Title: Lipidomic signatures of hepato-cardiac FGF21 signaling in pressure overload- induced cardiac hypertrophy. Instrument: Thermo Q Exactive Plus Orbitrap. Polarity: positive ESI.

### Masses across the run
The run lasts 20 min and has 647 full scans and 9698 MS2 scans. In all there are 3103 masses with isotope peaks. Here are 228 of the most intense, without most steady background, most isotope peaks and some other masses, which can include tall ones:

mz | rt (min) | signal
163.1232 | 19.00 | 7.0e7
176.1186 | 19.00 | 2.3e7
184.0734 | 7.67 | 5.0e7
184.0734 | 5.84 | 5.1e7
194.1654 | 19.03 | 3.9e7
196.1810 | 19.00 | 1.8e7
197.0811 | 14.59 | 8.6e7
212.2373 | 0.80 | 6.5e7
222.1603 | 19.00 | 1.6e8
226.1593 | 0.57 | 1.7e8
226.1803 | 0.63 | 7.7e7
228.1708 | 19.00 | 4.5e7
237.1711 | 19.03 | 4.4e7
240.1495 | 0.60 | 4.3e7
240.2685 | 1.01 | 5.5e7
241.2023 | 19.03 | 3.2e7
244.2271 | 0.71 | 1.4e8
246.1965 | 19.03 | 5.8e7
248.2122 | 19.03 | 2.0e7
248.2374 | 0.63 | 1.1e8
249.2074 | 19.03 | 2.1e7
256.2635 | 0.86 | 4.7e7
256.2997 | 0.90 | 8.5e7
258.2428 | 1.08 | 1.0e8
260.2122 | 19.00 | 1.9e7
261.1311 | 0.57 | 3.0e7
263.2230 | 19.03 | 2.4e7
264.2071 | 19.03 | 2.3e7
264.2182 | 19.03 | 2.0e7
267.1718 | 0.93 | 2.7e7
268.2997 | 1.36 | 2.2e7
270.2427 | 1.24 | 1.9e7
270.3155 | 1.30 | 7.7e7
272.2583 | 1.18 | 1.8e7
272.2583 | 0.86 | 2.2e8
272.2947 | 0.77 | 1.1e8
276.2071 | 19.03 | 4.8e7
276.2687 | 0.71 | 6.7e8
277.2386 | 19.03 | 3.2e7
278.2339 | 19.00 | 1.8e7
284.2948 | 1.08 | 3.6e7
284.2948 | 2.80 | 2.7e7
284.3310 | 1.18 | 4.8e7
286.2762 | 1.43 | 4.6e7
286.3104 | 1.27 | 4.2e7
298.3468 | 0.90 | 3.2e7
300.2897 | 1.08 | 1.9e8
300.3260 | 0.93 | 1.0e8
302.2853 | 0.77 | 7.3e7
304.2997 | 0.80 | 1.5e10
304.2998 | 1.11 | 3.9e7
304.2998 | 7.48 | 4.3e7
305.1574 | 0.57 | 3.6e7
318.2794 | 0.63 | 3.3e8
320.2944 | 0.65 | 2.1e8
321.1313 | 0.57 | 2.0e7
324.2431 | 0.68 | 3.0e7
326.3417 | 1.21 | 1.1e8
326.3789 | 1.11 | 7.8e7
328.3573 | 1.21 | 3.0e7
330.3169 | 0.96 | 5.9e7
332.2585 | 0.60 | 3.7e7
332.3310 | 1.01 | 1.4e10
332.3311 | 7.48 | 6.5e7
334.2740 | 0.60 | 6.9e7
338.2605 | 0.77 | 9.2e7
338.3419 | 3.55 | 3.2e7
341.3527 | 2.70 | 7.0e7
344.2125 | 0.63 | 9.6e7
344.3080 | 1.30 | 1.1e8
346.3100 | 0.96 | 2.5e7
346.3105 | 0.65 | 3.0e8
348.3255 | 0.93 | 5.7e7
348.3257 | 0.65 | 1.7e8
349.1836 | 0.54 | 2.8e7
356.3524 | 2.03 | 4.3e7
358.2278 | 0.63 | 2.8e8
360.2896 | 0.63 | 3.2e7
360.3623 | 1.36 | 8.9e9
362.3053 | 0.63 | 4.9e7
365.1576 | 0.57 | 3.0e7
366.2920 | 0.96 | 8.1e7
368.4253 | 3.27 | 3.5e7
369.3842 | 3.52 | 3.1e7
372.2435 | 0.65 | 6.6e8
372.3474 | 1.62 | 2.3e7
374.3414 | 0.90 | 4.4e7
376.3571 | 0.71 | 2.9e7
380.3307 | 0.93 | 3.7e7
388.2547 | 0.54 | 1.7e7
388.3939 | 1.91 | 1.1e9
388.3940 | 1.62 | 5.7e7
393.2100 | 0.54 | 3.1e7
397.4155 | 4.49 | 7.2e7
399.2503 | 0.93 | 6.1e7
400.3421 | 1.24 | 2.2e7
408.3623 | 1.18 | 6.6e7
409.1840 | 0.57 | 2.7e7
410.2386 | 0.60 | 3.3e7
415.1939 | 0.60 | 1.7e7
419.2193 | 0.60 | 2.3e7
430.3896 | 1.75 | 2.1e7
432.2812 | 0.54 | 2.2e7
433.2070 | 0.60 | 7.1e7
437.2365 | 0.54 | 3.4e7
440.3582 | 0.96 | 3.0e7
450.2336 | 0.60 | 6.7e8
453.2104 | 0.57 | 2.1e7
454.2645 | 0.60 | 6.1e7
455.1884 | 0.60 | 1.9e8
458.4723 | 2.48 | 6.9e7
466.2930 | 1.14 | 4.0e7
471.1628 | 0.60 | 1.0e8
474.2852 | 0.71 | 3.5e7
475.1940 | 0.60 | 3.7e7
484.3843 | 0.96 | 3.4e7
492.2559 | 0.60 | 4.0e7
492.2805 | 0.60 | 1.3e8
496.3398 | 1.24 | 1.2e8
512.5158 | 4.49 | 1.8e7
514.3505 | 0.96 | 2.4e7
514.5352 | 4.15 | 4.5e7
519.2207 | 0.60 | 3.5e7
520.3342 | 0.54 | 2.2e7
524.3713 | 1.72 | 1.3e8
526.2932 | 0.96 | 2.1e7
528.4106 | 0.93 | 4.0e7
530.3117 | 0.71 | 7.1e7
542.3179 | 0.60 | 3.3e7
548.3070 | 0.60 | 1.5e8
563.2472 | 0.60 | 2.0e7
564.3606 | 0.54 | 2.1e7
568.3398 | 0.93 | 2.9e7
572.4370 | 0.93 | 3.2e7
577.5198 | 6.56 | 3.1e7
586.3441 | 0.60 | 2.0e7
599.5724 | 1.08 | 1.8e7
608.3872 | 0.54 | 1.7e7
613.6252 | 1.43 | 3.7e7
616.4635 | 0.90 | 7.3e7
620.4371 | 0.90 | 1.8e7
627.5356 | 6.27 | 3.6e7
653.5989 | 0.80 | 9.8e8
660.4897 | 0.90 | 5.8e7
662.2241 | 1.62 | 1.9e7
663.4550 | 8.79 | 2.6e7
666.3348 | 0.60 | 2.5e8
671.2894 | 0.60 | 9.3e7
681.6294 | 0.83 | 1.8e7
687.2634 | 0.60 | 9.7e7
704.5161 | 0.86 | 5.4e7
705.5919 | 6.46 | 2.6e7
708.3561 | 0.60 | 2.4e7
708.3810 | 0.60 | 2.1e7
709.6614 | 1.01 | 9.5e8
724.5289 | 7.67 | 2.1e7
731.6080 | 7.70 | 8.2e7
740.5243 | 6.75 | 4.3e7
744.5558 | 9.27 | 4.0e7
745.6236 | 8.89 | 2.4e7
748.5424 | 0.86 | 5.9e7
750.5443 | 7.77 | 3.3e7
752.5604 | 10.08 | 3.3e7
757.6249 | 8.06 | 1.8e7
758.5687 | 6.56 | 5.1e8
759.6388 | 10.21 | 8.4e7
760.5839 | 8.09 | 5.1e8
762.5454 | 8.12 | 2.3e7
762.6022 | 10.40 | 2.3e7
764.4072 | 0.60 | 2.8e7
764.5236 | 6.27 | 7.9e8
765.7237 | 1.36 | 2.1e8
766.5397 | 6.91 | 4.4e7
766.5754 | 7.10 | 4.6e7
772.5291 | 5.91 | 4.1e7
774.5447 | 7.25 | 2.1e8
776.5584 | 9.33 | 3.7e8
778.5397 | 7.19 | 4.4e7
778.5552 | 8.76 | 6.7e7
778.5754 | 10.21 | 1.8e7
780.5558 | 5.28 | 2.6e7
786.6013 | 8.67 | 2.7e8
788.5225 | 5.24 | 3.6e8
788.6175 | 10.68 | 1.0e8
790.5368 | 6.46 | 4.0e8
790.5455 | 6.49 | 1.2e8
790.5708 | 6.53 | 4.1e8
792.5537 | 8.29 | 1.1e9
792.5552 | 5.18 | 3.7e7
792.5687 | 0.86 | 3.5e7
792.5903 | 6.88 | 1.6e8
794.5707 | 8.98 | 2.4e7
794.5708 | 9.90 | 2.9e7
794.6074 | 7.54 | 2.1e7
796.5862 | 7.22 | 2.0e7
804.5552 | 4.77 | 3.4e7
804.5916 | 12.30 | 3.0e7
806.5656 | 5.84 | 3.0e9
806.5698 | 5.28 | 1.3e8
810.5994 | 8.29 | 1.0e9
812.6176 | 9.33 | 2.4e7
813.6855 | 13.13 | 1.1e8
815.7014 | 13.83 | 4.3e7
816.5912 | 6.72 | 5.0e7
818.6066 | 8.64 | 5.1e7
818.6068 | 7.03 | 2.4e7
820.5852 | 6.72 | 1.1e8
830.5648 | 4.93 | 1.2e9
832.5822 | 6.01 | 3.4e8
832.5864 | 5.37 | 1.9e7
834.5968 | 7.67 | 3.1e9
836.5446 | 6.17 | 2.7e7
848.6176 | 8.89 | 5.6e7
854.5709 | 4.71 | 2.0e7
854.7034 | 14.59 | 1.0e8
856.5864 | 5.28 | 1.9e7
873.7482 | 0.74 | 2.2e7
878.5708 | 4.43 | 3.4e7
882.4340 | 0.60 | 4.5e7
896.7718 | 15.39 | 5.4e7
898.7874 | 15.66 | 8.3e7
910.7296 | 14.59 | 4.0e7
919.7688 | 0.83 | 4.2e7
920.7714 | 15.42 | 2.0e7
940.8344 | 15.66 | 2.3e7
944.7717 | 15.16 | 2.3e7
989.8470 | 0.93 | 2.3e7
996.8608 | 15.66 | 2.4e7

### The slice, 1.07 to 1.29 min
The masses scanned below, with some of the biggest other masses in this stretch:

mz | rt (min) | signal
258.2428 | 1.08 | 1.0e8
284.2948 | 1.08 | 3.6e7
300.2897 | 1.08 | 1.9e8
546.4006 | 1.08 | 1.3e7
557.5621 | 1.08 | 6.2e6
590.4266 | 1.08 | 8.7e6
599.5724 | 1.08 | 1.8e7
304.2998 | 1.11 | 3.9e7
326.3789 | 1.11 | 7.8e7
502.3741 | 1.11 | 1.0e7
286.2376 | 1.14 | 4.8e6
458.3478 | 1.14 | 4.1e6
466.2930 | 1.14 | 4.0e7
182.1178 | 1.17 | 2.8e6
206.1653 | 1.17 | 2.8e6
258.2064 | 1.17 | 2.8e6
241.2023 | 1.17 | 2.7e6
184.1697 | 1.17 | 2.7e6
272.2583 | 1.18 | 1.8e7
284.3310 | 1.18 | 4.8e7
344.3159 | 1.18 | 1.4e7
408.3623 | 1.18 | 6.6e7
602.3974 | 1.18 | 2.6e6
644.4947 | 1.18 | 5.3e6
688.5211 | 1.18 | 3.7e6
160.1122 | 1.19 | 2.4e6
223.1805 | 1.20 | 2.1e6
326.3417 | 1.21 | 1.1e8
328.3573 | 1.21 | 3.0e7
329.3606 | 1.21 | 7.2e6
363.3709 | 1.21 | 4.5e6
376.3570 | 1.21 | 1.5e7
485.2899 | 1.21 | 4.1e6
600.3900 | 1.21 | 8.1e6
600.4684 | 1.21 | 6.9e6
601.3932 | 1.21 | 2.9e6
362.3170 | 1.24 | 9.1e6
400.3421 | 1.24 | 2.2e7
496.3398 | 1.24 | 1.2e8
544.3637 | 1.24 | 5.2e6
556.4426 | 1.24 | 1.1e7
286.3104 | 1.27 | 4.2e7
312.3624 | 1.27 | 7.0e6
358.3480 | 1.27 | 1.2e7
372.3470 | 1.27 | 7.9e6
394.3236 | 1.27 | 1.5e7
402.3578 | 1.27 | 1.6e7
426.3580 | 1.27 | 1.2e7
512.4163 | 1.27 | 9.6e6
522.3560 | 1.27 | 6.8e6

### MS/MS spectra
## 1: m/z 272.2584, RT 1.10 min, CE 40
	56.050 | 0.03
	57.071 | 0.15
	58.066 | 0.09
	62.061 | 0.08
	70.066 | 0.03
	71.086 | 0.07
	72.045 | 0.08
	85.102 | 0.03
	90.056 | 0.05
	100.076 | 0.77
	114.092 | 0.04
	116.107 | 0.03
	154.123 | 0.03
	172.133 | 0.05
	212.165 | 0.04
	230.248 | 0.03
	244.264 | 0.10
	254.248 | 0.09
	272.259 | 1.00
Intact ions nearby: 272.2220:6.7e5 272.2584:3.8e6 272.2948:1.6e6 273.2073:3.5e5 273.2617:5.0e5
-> Best formula C16H33NO2 as [M+H]+; not identified further.
Peak formulas, by exact mass:
  272.259 = precursor
  254.248 = C16H32NO+ loss of H2O
  244.264 = C15H34NO+ loss of CO
  172.133 = C9H18NO2+
  116.107 = C6H14NO+
  114.092 = C6H12NO+
  100.076 = C5H10NO+
  90.056 = C3H8NO2+
  85.102 = C6H13+
  72.045 = C3H6NO+
  71.086 = C5H11+
  62.061 = C2H8NO+
  58.066 = C3H8N+
  57.071 = C4H9+
  56.050 = C3H6N+

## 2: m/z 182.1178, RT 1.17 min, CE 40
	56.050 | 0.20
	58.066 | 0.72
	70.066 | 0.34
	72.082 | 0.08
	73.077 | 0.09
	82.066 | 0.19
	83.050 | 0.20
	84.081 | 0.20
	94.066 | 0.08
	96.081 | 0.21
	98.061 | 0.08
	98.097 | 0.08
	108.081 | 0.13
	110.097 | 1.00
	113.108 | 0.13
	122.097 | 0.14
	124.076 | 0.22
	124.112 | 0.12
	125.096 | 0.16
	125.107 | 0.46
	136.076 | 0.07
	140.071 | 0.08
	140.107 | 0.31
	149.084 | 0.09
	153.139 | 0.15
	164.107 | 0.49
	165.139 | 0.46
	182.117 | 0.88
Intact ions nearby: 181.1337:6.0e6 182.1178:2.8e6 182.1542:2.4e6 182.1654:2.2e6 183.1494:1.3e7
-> Neutral losses: H2O to 164.107, C2H2O to 140.107. Fragments with one fitting formula: 125.107 C7H13N2+, 124.112 C8H14N+, 113.108 C6H13N2+, 110.097 C7H12N+, 108.081 C7H10N+, 98.097 C6H12N+, 98.061 C5H8NO+, 96.081 C6H10N+, 94.066 C6H8N+, 84.081 C5H10N+, 83.050 C5H7O+, 82.066 C5H8N+, 73.077 C3H9N2+, 72.082 C4H10N+, 70.066 C4H8N+, 58.066 C3H8N+, 56.050 C3H6N+. Often a marker: 84.081 (lysine or pipecolate immonium), 70.066 (proline immonium); isomers are possible. The spectrum may be mixed.

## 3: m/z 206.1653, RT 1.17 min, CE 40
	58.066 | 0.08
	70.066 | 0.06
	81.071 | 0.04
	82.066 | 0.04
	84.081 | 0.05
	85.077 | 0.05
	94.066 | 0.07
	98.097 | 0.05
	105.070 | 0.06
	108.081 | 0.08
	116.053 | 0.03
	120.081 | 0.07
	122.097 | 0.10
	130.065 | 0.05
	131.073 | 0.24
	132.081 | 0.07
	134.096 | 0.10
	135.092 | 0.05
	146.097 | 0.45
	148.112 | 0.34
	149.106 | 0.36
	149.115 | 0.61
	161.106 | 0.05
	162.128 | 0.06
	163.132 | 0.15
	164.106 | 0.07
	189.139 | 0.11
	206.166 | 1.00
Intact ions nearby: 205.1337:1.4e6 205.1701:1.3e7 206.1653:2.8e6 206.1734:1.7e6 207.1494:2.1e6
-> Fragments with one fitting formula: 162.128 C11H16N+, 148.112 C10H14N+, 146.097 C10H12N+, 132.081 C9H10N+, 120.081 C8H10N+, 108.081 C7H10N+, 105.070 C8H9+, 98.097 C6H12N+, 94.066 C6H8N+, 85.077 C4H9N2+, 84.081 C5H10N+, 82.066 C5H8N+, 81.071 C6H9+, 70.066 C4H8N+, 58.066 C3H8N+. The spectrum may be mixed.

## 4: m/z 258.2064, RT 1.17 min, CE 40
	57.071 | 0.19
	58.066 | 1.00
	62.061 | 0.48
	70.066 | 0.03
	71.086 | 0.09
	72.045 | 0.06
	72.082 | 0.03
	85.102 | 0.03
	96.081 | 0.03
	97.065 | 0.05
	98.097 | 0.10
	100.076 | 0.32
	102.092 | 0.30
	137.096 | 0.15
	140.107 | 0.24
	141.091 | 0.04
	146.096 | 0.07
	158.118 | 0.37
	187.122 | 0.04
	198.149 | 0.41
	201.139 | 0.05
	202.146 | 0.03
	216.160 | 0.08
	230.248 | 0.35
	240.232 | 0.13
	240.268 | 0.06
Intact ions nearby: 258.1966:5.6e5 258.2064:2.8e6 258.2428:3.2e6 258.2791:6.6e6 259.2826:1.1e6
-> Ion formula probably C14H28NO3+. (p = 0.80) The spectrum may be mixed.
Peak formulas, by exact mass:
  216.160 = C11H22NO3+ loss of C3H6
  198.149 = C11H20NO2+ loss of C3H8O
  158.118 = C8H16NO2+
  140.107 = C8H14NO+
  137.096 = C9H13O+
  102.092 = C5H12NO+
  100.076 = C5H10NO+
  98.097 = C6H12N+
  97.065 = C6H9O+
  72.045 = C3H6NO+
  71.086 = C5H11+
  62.061 = C2H8NO+
  58.066 = C3H8N+
  57.071 = C4H9+

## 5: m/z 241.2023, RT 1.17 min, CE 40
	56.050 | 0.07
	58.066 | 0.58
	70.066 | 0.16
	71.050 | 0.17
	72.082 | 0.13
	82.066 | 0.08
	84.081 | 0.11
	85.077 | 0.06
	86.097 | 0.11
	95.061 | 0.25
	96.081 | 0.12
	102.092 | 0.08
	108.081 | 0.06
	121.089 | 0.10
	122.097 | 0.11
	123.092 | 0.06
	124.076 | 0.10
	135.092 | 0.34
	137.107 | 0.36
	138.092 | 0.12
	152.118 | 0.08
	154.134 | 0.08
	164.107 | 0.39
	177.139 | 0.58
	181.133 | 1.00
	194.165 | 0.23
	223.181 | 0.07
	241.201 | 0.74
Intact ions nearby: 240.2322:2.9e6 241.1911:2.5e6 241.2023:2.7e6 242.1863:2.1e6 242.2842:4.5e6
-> Fragments with one fitting formula: 152.118 C8H14N3+, 137.107 C8H13N2+, 123.092 C7H11N2+, 108.081 C7H10N+, 102.092 C5H12NO+, 96.081 C6H10N+, 95.061 C5H7N2+, 86.097 C5H12N+, 85.077 C4H9N2+, 84.081 C5H10N+, 82.066 C5H8N+, 72.082 C4H10N+, 70.066 C4H8N+, 58.066 C3H8N+, 56.050 C3H6N+. Often a marker: 70.066 (proline immonium); isomers are possible. The spectrum may be mixed.

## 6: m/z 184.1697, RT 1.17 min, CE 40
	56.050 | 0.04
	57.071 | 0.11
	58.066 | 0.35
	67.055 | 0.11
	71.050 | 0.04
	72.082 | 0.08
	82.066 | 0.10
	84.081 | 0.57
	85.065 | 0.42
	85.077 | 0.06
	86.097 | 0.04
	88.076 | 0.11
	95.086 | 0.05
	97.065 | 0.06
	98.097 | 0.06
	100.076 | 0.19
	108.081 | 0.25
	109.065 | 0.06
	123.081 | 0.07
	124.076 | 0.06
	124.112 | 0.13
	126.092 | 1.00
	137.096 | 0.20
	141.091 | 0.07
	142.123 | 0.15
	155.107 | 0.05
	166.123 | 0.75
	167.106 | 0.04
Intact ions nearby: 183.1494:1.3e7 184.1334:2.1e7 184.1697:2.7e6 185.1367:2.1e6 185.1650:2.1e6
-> Ion formula probably C11H22NO+. This spectrum alone may not be enough to confirm it. (p = 0.64) The spectrum may be mixed.
Peak formulas, by exact mass:
  142.123 = C8H16NO+ loss of C3H6
  126.092 = C7H12NO+ loss of C4H10
  124.112 = C8H14N+ loss of C3H8O
  100.076 = C5H10NO+ loss of C6H12
  98.097 = C6H12N+ loss of C5H10O
  97.065 = C6H9O+ loss of C5H13N
  95.086 = C7H11+ loss of C4H11NO
  88.076 = C4H10NO+ loss of C7H12
  85.065 = C5H9O+ loss of C6H13N
  84.081 = C5H10N+
  82.066 = C5H8N+
  72.082 = C4H10N+
  71.050 = C4H7O+
  67.055 = C5H7+
  58.066 = C3H8N+
  57.071 = C4H9+

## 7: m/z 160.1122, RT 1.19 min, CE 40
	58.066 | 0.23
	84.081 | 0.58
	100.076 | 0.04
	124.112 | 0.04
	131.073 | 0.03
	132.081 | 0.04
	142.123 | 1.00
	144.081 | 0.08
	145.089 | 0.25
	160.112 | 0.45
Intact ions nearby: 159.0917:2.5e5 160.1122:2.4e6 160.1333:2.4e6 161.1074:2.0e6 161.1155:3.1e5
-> C11H14N+; most likely C11H13N as [M+H]+. No structure assigned. (p = 0.84) The spectrum may be mixed.
Peak formulas, by exact mass:
  160.112 = precursor
  145.089 = C10H11N+•
  144.081 = C10H10N+ loss of CH4
  84.081 = C5H10N+ loss of C6H4
  58.066 = C3H8N+

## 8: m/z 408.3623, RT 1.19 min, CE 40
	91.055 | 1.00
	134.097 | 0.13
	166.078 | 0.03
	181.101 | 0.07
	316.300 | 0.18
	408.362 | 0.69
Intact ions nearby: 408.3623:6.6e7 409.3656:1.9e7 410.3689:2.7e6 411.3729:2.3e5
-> Tentative formulas, best first: C29H46N+, score 0.79. Top candidate: [M+H]+ of C29H45N. Under C29H46N+: fragment formulas: 181.101 C14H13+, 91.055 C7H7+.

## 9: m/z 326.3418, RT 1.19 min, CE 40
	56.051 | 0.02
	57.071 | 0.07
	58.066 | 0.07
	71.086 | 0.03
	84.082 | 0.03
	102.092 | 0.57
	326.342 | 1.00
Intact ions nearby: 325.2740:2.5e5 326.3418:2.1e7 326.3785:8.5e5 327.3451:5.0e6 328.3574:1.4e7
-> [M]+ of C21H44NO; a weak lead is 4-hexadecyl-4-methylmorpholin-4-ium, CCCCCCCCCCCCCCCC[N+]1(C)CCOCC1 or something close to it. (p = 0.64).
Peak formulas, by exact mass:
  326.342 = precursor
  102.092 = C5H12NO+
  84.082 = C5H10N+
  71.086 = C5H11+
  58.066 = C3H8N+
  57.071 = C4H9+

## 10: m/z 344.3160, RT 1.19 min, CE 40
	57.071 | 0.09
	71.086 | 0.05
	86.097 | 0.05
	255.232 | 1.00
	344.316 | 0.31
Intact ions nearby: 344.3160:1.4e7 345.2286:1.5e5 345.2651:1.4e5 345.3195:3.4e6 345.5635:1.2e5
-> Ion formula C20H42NO3+; adduct and structure open.

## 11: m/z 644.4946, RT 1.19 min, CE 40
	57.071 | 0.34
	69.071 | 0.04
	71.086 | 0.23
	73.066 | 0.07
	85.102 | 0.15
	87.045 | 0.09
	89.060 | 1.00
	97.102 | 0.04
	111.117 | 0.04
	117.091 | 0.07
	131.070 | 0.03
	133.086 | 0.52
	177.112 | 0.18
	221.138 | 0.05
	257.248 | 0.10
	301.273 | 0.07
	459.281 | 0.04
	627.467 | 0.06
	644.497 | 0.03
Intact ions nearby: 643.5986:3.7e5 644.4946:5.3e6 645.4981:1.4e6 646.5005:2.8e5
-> [M+NH4]+ of C32H66O11; a weak lead is CCCCCCCCCCCCOCCOCCOCCOCCOCCOCCOCCOCCOCCOCCO or something close to it. (p = 0.53). Likely class: Organooxygen compounds.
Peak formulas, by exact mass:
  644.497 = precursor
  257.248 = C16H33O2+
  221.138 = C10H21O5+
  177.112 = C8H17O4+
  133.086 = C6H13O3+
  117.091 = C6H13O2+
  89.060 = C4H9O2+
  87.045 = C4H7O2+
  85.102 = C6H13+
  73.066 = C4H9O+
  71.086 = C5H11+
  57.071 = C4H9+

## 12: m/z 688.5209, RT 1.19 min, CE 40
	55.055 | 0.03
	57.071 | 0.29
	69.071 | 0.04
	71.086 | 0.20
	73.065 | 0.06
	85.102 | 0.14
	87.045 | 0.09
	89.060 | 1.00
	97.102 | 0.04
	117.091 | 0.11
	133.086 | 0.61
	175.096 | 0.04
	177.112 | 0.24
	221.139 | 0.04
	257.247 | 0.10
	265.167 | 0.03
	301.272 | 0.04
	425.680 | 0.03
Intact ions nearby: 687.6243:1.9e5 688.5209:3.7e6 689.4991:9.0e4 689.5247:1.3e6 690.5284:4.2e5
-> [M+NH4]+ of C34H70O12; a weak lead is CCCCCCCCCCCCOCCOCCOCCOCCOCCOCCOCCOCCOCCOCCOCCO or something close to it. (p = 0.56).
Peak formulas, by exact mass:
  133.086 = C6H13O3+
  117.091 = C6H13O2+
  89.060 = C4H9O2+
  87.045 = C4H7O2+
  85.102 = C6H13+
  73.065 = C4H9O+
  71.086 = C5H11+
  69.071 = C5H9+
  57.071 = C4H9+

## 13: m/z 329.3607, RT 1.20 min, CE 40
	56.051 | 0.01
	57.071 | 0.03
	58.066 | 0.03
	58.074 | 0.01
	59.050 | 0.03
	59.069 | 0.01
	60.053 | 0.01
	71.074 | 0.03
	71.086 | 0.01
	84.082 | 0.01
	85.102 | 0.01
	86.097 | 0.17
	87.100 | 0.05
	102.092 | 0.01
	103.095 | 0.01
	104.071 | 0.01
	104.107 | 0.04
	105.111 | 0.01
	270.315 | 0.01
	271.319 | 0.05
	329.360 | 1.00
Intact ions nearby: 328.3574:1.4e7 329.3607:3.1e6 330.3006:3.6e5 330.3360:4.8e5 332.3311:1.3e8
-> Fragments with one fitting formula: 104.107 C5H14NO+, 86.097 C5H12N+, 71.086 C5H11+, 59.050 C3H7O+, 58.066 C3H8N+, 57.071 C4H9+. Often a marker: 104.107 (choline), 86.097 (leucine or isoleucine immonium); isomers are possible.

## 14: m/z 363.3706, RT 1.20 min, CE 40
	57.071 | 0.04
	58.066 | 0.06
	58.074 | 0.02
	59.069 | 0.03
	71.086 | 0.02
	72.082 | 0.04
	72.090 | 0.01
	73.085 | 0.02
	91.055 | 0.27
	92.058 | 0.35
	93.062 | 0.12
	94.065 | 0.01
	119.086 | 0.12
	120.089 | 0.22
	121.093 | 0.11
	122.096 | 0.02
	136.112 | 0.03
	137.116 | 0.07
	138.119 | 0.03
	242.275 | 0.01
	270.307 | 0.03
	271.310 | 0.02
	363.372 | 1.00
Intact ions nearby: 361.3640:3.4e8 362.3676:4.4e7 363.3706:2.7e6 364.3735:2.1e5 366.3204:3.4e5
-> Fragments with one fitting formula: 136.112 C9H14N+, 119.086 C9H11+, 91.055 C7H7+, 72.082 C4H10N+, 71.086 C5H11+, 58.066 C3H8N+, 57.071 C4H9+. Often a marker: 91.055 (benzyl or tropylium); isomers are possible.

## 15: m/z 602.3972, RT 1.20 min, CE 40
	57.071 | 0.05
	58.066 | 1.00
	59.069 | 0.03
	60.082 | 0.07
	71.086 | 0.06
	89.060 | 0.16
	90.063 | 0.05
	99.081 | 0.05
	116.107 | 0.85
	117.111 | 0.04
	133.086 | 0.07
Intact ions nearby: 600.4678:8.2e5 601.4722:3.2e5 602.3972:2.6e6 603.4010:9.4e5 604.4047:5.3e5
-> Fragments with one fitting formula: 99.081 C6H11O+, 89.060 C4H9O2+, 71.086 C5H11+, 60.082 C3H10N+, 58.066 C3H8N+, 57.071 C4H9+. Often a marker: 89.060 (polyethylene glycol unit); isomers are possible. Tentative formulas, best first: C37H52N3O4+, score 0.11.

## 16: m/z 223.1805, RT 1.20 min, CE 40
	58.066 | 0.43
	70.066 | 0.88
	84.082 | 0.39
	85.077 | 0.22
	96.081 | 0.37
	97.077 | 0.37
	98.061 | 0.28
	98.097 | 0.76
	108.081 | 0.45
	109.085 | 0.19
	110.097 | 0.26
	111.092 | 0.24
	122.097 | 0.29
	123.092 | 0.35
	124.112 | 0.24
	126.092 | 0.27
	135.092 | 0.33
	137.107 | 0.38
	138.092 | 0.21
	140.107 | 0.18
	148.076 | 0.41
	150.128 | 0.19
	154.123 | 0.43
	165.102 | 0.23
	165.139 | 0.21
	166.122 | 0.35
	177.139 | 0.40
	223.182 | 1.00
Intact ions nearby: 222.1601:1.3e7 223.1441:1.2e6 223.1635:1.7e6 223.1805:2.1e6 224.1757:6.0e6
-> Ion formula probably C13H23N2O+. Another ion of the same compound would help confirm this. (p = 0.90) The spectrum may be mixed.
Peak formulas, by exact mass:
  223.182 = precursor
  165.139 = C10H17N2+ loss of C3H6O
  154.123 = C9H16NO+ loss of C4H7N
  150.128 = C10H16N+ loss of C3H7NO
  140.107 = C8H14NO+ loss of C5H9N
  138.092 = C8H12NO+ loss of C5H11N
  137.107 = C8H13N2+ loss of C5H10O
  126.092 = C7H12NO+ loss of C6H11N
  124.112 = C8H14N+ loss of C5H9NO
  123.092 = C7H11N2+
  111.092 = C6H11N2+
  110.097 = C7H12N+
  108.081 = C7H10N+
  98.097 = C6H12N+
  98.061 = C5H8NO+
  97.077 = C5H9N2+
  96.081 = C6H10N+
  85.077 = C4H9N2+
  84.082 = C5H10N+
  70.066 = C4H8N+
  58.066 = C3H8N+

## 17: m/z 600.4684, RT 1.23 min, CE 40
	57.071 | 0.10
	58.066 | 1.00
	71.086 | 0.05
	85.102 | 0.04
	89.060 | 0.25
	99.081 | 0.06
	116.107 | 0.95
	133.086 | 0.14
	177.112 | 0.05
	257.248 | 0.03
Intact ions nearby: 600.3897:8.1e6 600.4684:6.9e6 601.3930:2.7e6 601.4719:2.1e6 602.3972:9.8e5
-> Ion formula C30H66NO10+; adduct and structure open. (p = 1.00). Likely class: Organooxygen compounds.
Peak formulas, by exact mass:
  177.112 = C8H17O4+
  133.086 = C6H13O3+
  99.081 = C6H11O+
  89.060 = C4H9O2+
  85.102 = C6H13+
  71.086 = C5H11+
  57.071 = C4H9+

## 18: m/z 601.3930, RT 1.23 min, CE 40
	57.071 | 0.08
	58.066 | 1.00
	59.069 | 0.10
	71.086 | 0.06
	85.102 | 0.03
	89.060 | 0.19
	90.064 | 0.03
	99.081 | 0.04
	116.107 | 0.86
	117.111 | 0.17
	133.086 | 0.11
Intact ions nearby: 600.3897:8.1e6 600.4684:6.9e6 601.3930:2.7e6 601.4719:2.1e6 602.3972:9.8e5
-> Fragments with one fitting formula: 89.060 C4H9O2+, 71.086 C5H11+, 58.066 C3H8N+, 57.071 C4H9+. Often a marker: 89.060 (polyethylene glycol unit); isomers are possible.

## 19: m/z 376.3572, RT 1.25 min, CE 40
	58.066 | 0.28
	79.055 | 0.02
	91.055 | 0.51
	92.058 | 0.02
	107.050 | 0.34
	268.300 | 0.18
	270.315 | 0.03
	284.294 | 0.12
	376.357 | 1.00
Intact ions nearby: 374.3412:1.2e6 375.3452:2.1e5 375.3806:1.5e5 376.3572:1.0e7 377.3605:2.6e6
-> C25H46NO+; most likely C25H46NO as [M]+. No structure assigned. (p = 0.88). Likely class: Benzene and substituted derivatives.
Peak formulas, by exact mass:
  376.357 = precursor
  107.050 = C7H7O+
  91.055 = C7H7+
  58.066 = C3H8N+
Chance of each structure for C25H46NO [M]+:
  benzyl-(2-hydroxyhexadecyl)-dimethylazanium, CCCCCCCCCCCCCCC(O)C[N+](C)(C)Cc1ccccc1 46%
  none of these 54%

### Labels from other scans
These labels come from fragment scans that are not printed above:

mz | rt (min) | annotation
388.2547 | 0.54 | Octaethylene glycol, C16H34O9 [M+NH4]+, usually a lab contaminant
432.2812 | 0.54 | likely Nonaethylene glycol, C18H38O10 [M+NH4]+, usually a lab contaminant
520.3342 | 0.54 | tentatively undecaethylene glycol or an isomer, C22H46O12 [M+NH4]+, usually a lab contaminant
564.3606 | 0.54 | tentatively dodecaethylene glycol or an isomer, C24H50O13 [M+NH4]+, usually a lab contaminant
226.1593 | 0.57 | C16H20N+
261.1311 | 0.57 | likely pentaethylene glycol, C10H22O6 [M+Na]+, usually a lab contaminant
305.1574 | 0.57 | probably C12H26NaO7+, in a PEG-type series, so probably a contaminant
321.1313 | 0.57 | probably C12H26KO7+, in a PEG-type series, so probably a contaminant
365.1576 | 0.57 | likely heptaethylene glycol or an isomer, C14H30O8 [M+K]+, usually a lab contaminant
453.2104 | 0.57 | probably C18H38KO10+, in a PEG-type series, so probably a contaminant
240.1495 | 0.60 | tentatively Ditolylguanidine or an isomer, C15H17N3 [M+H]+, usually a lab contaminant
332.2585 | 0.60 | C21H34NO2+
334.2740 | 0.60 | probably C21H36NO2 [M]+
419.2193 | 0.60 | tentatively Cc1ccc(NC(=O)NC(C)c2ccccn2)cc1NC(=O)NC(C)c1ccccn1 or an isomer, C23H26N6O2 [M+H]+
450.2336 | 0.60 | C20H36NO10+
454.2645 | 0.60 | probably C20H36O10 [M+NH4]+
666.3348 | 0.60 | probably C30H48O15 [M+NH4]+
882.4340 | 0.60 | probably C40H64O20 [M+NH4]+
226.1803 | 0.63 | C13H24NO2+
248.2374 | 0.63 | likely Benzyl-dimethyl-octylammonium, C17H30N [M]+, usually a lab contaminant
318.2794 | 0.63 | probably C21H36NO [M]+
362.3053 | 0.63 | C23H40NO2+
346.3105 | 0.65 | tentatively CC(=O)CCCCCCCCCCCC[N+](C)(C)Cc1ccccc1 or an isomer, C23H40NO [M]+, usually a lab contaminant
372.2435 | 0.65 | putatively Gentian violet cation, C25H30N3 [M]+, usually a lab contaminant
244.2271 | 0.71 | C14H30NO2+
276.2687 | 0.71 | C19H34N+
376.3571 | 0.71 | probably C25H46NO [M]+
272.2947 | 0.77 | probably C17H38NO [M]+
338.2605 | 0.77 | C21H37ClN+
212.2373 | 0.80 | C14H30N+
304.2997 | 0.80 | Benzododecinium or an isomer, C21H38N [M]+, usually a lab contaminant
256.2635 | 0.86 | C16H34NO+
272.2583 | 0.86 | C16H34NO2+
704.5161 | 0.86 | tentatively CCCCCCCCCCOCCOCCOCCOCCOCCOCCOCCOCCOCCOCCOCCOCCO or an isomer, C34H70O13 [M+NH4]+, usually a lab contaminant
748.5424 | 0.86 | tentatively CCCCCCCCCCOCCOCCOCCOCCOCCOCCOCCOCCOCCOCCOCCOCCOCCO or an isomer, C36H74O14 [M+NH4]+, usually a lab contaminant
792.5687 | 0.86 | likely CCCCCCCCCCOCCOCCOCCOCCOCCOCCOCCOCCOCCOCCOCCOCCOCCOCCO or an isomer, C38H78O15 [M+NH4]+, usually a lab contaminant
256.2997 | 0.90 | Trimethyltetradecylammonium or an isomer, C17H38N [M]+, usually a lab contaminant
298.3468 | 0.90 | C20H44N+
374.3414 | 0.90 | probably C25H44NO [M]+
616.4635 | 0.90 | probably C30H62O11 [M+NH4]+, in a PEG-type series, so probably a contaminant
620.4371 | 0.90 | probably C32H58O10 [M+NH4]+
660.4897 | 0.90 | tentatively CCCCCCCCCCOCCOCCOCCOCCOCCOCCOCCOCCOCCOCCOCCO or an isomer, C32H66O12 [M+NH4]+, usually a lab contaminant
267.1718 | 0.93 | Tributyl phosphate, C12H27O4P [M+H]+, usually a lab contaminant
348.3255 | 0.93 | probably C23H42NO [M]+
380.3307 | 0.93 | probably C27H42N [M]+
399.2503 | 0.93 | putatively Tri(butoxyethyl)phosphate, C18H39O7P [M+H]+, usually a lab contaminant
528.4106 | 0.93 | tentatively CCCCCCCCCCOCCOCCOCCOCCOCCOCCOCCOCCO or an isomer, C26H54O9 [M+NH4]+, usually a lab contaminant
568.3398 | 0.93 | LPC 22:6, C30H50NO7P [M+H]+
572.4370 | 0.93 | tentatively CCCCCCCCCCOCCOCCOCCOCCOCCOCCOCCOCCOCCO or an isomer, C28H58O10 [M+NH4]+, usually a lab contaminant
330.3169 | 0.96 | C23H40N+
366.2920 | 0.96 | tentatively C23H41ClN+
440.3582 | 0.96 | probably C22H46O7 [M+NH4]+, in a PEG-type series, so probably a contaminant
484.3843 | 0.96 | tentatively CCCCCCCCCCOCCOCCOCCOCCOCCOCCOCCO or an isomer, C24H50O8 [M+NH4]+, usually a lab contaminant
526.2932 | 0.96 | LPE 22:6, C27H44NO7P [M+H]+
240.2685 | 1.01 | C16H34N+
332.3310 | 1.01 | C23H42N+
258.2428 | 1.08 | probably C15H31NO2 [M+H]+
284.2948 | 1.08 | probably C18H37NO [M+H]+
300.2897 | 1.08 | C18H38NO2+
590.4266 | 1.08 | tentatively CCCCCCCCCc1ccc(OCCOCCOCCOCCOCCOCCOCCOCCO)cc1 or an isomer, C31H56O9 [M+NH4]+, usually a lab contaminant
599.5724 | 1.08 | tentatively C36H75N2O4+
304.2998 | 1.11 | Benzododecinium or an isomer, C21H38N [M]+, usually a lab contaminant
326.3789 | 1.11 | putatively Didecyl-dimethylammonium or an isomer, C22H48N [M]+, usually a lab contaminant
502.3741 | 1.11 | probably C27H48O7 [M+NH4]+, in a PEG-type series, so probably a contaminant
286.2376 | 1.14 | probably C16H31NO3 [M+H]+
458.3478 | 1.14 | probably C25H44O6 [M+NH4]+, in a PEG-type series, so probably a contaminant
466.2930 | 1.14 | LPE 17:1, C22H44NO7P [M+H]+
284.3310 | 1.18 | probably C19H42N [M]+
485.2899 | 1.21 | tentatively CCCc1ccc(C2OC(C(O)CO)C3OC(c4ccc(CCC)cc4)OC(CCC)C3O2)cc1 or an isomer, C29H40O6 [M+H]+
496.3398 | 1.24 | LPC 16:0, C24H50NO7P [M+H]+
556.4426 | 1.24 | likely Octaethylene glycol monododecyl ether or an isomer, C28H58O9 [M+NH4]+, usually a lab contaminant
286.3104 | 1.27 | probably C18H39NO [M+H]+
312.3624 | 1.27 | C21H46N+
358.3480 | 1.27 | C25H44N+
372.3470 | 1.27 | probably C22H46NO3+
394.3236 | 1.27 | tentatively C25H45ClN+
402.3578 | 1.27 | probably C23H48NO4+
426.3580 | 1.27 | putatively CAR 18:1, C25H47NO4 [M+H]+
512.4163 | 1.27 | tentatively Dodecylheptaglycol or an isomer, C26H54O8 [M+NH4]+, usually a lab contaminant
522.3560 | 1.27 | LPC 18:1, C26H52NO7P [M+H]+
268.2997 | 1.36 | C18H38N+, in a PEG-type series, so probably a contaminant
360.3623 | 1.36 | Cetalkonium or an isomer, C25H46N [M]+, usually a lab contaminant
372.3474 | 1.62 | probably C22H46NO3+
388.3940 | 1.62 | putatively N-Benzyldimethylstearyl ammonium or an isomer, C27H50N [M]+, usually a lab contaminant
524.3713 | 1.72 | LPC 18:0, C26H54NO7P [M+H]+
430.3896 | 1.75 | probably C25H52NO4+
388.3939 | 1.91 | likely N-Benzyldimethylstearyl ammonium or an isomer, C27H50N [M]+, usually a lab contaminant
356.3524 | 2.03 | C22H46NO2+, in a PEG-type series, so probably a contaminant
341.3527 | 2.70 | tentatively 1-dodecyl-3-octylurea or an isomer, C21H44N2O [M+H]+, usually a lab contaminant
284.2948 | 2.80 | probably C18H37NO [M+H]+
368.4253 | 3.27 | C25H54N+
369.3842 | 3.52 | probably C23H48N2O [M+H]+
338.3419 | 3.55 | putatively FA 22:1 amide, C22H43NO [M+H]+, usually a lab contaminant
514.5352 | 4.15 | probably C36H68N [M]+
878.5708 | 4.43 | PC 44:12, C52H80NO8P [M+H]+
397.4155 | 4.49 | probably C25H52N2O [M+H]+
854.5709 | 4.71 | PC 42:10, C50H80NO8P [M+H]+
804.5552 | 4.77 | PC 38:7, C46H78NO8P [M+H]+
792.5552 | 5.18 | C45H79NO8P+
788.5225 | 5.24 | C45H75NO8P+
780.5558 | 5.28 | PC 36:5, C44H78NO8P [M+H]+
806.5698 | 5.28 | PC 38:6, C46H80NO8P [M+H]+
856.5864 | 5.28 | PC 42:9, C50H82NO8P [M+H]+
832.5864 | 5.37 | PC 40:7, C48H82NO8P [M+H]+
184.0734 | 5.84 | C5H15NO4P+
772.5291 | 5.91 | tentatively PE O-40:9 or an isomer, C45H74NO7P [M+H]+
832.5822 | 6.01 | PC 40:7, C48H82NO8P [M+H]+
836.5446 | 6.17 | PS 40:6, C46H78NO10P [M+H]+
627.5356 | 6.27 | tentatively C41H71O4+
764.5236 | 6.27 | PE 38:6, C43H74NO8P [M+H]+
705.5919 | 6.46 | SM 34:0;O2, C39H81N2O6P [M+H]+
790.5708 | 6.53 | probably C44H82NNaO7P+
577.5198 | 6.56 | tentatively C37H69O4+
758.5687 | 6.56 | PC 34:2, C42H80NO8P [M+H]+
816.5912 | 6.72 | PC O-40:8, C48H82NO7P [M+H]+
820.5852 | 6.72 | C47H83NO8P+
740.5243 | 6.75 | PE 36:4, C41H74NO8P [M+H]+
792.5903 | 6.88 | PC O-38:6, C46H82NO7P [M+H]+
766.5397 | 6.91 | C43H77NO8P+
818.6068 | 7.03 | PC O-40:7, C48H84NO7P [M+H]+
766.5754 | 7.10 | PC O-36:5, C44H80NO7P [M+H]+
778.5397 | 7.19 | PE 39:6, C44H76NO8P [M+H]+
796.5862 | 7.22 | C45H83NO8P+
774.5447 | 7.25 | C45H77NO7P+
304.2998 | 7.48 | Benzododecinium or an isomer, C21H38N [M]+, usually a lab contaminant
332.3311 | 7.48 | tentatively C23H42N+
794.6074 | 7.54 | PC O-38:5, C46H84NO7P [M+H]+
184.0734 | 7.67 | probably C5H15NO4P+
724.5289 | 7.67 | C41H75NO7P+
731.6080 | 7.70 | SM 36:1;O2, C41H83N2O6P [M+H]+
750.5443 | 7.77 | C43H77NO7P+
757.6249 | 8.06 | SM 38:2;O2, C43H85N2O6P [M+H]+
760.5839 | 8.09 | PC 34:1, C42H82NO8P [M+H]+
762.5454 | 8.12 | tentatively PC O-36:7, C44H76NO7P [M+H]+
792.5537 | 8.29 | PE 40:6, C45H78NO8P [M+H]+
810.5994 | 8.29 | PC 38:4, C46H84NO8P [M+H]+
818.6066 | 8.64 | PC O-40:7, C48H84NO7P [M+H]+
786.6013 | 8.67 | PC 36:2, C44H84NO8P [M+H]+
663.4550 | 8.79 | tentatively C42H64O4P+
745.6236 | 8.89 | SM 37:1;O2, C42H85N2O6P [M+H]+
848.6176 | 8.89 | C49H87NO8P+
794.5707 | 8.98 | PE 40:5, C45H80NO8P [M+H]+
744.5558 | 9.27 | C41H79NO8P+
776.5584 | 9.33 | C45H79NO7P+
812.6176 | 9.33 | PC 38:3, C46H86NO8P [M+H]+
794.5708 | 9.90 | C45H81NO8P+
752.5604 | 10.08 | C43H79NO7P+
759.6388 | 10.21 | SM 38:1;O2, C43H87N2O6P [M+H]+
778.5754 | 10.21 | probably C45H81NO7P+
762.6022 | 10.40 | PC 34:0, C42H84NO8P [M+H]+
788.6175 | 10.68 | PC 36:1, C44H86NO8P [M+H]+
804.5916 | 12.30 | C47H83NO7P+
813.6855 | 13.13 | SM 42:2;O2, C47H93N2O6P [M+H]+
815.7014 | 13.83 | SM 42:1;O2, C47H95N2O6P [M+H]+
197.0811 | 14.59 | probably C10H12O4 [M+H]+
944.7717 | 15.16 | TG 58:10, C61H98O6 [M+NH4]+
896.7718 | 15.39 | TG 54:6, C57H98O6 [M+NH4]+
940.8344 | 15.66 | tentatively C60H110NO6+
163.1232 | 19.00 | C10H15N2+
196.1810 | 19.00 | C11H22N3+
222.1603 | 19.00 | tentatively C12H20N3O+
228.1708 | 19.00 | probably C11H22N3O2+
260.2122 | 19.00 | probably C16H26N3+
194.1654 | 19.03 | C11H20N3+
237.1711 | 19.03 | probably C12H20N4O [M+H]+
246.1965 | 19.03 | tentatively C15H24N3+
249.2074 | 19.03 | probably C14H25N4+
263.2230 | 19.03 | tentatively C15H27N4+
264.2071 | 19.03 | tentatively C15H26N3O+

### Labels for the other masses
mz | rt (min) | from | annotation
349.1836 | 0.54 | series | probably a PEG-type polymer or detergent, in a series with steps of C2H4O
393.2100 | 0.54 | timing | probably [M+Na]+ of the molecule that gives 388.2547 (Octaethylene glycol), usually a lab contaminant
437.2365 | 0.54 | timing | probably [M+Na]+ of the molecule that gives 432.2812 (likely Nonaethylene glycol), usually a lab contaminant
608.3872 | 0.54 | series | probably a PEG-type polymer or detergent, in a series with steps of C2H4O
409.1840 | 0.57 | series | probably a PEG-type polymer or detergent, in a series with steps of C2H4O
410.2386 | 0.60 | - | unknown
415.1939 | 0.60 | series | probably a PEG-type polymer or detergent, in a series with steps of C2H4O
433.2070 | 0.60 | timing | probably [M+H]+ of the molecule that gives 450.2336 (C20H32O10)
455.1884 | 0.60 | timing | probably [M+Na]+ of the molecule that gives 450.2336 (C20H32O10)
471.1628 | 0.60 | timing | probably [M+K]+ of the molecule that gives 450.2336 (C20H32O10)
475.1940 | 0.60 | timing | probably [M+K]+ of the molecule that gives 454.2645 (C20H36O10)
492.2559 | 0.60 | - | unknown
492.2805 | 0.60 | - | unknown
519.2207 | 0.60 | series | probably a PEG-type polymer or detergent, in a series with steps of C2H4O
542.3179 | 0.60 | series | probably a PEG-type polymer or detergent, in a series with steps of C2H4O
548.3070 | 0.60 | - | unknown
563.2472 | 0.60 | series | probably a PEG-type polymer or detergent, in a series with steps of C2H4O
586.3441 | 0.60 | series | probably a PEG-type polymer or detergent, in a series with steps of C2H4O
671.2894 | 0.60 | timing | probably [M+Na]+ of the molecule that gives 666.3348 (C30H48O15)
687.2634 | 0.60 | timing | probably [M+K]+ of the molecule that gives 666.3348 (C30H48O15)
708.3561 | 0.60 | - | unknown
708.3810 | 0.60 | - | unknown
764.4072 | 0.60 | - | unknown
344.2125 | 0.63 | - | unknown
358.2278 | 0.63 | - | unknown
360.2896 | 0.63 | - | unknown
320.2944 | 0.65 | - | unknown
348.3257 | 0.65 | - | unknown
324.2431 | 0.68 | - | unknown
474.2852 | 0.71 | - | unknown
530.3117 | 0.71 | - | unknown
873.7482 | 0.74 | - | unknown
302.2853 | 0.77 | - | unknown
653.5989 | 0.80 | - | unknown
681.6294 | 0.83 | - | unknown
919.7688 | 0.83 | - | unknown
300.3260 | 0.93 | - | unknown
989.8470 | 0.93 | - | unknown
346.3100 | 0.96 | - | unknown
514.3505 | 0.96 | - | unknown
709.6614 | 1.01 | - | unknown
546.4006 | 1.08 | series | probably a PEG-type polymer or detergent, in a series with steps of C2H4O
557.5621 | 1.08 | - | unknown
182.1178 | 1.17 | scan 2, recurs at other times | unknown (perhaps background, or a peak's tail)
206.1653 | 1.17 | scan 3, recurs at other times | unknown (perhaps background, or a peak's tail)
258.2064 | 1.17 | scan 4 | tentatively C14H28NO3+ (the spectrum may be mixed)
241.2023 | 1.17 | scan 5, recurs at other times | unknown (perhaps background, or a peak's tail)
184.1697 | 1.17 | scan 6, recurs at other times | tentatively C11H22NO+ (the spectrum may be mixed) (perhaps background, or a peak's tail)
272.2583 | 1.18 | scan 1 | probably C16H33NO2 [M+H]+
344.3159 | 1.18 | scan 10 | probably C20H42NO3+
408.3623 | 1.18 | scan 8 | unknown
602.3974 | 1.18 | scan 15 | unknown
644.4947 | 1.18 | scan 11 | tentatively CCCCCCCCCCCCOCCOCCOCCOCCOCCOCCOCCOCCOCCOCCO or an isomer, C32H66O11 [M+NH4]+, usually a lab contaminant
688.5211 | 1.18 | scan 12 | tentatively CCCCCCCCCCCCOCCOCCOCCOCCOCCOCCOCCOCCOCCOCCOCCO or an isomer, C34H70O12 [M+NH4]+, usually a lab contaminant
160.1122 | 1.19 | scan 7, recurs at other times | probably C11H13N [M+H]+ (the spectrum may be mixed) (perhaps background, or a peak's tail)
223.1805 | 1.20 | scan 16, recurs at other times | tentatively C13H23N2O+ (the spectrum may be mixed) (perhaps background, or a peak's tail)
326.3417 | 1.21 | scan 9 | tentatively 4-hexadecyl-4-methylmorpholin-4-ium or an isomer, C21H44NO [M]+, usually a lab contaminant
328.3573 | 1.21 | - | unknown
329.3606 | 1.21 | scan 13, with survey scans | probably an isotope peak of 328.3573
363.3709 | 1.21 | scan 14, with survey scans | probably an isotope peak of 360.3626
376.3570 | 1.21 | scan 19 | probably C25H46NO [M]+
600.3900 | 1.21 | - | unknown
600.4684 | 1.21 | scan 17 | C30H66NO10+, in a PEG-type series, so probably a contaminant
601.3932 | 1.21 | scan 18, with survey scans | probably an isotope peak of 600.3900
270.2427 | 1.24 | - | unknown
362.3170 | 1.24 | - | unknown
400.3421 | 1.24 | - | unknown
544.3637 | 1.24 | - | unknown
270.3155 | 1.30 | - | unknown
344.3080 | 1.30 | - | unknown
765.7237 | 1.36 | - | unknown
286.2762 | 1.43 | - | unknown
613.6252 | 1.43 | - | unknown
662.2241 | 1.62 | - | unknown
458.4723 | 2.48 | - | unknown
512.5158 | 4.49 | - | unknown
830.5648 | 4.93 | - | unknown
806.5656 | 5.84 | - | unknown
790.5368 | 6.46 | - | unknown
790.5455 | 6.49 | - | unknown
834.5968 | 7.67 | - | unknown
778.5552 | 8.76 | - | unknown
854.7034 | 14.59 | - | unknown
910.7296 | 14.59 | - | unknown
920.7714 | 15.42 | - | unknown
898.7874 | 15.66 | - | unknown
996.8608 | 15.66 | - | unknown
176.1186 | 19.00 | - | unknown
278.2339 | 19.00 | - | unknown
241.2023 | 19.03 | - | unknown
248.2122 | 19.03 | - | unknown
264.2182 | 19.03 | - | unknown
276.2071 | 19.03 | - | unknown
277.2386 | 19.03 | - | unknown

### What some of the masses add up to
- At 0.54 min, 2 masses probably come from one molecule, likely Nonaethylene glycol (C18H38O10), usually a lab contaminant: 432.2812 [M+NH4]+ and 437.2365 [M+Na]+.
- At 0.54 min, 2 masses probably come from one molecule, Octaethylene glycol (C16H34O9), usually a lab contaminant: 388.2547 [M+NH4]+ and 393.2100 [M+Na]+.
- At 0.60 min, 3 masses probably come from one molecule, C30H48O15: 666.3348 [M+NH4]+, 671.2894 [M+Na]+ and 687.2634 [M+K]+.
- At 0.60 min, 2 masses probably come from one molecule, C20H36O10: 454.2645 [M+NH4]+ and 475.1940 [M+K]+.
- At 0.60 min, 4 masses probably come from one molecule, C20H32O10: 450.2336 [M+NH4]+, 433.2070 [M+H]+, 455.1884 [M+Na]+ and 471.1628 [M+K]+.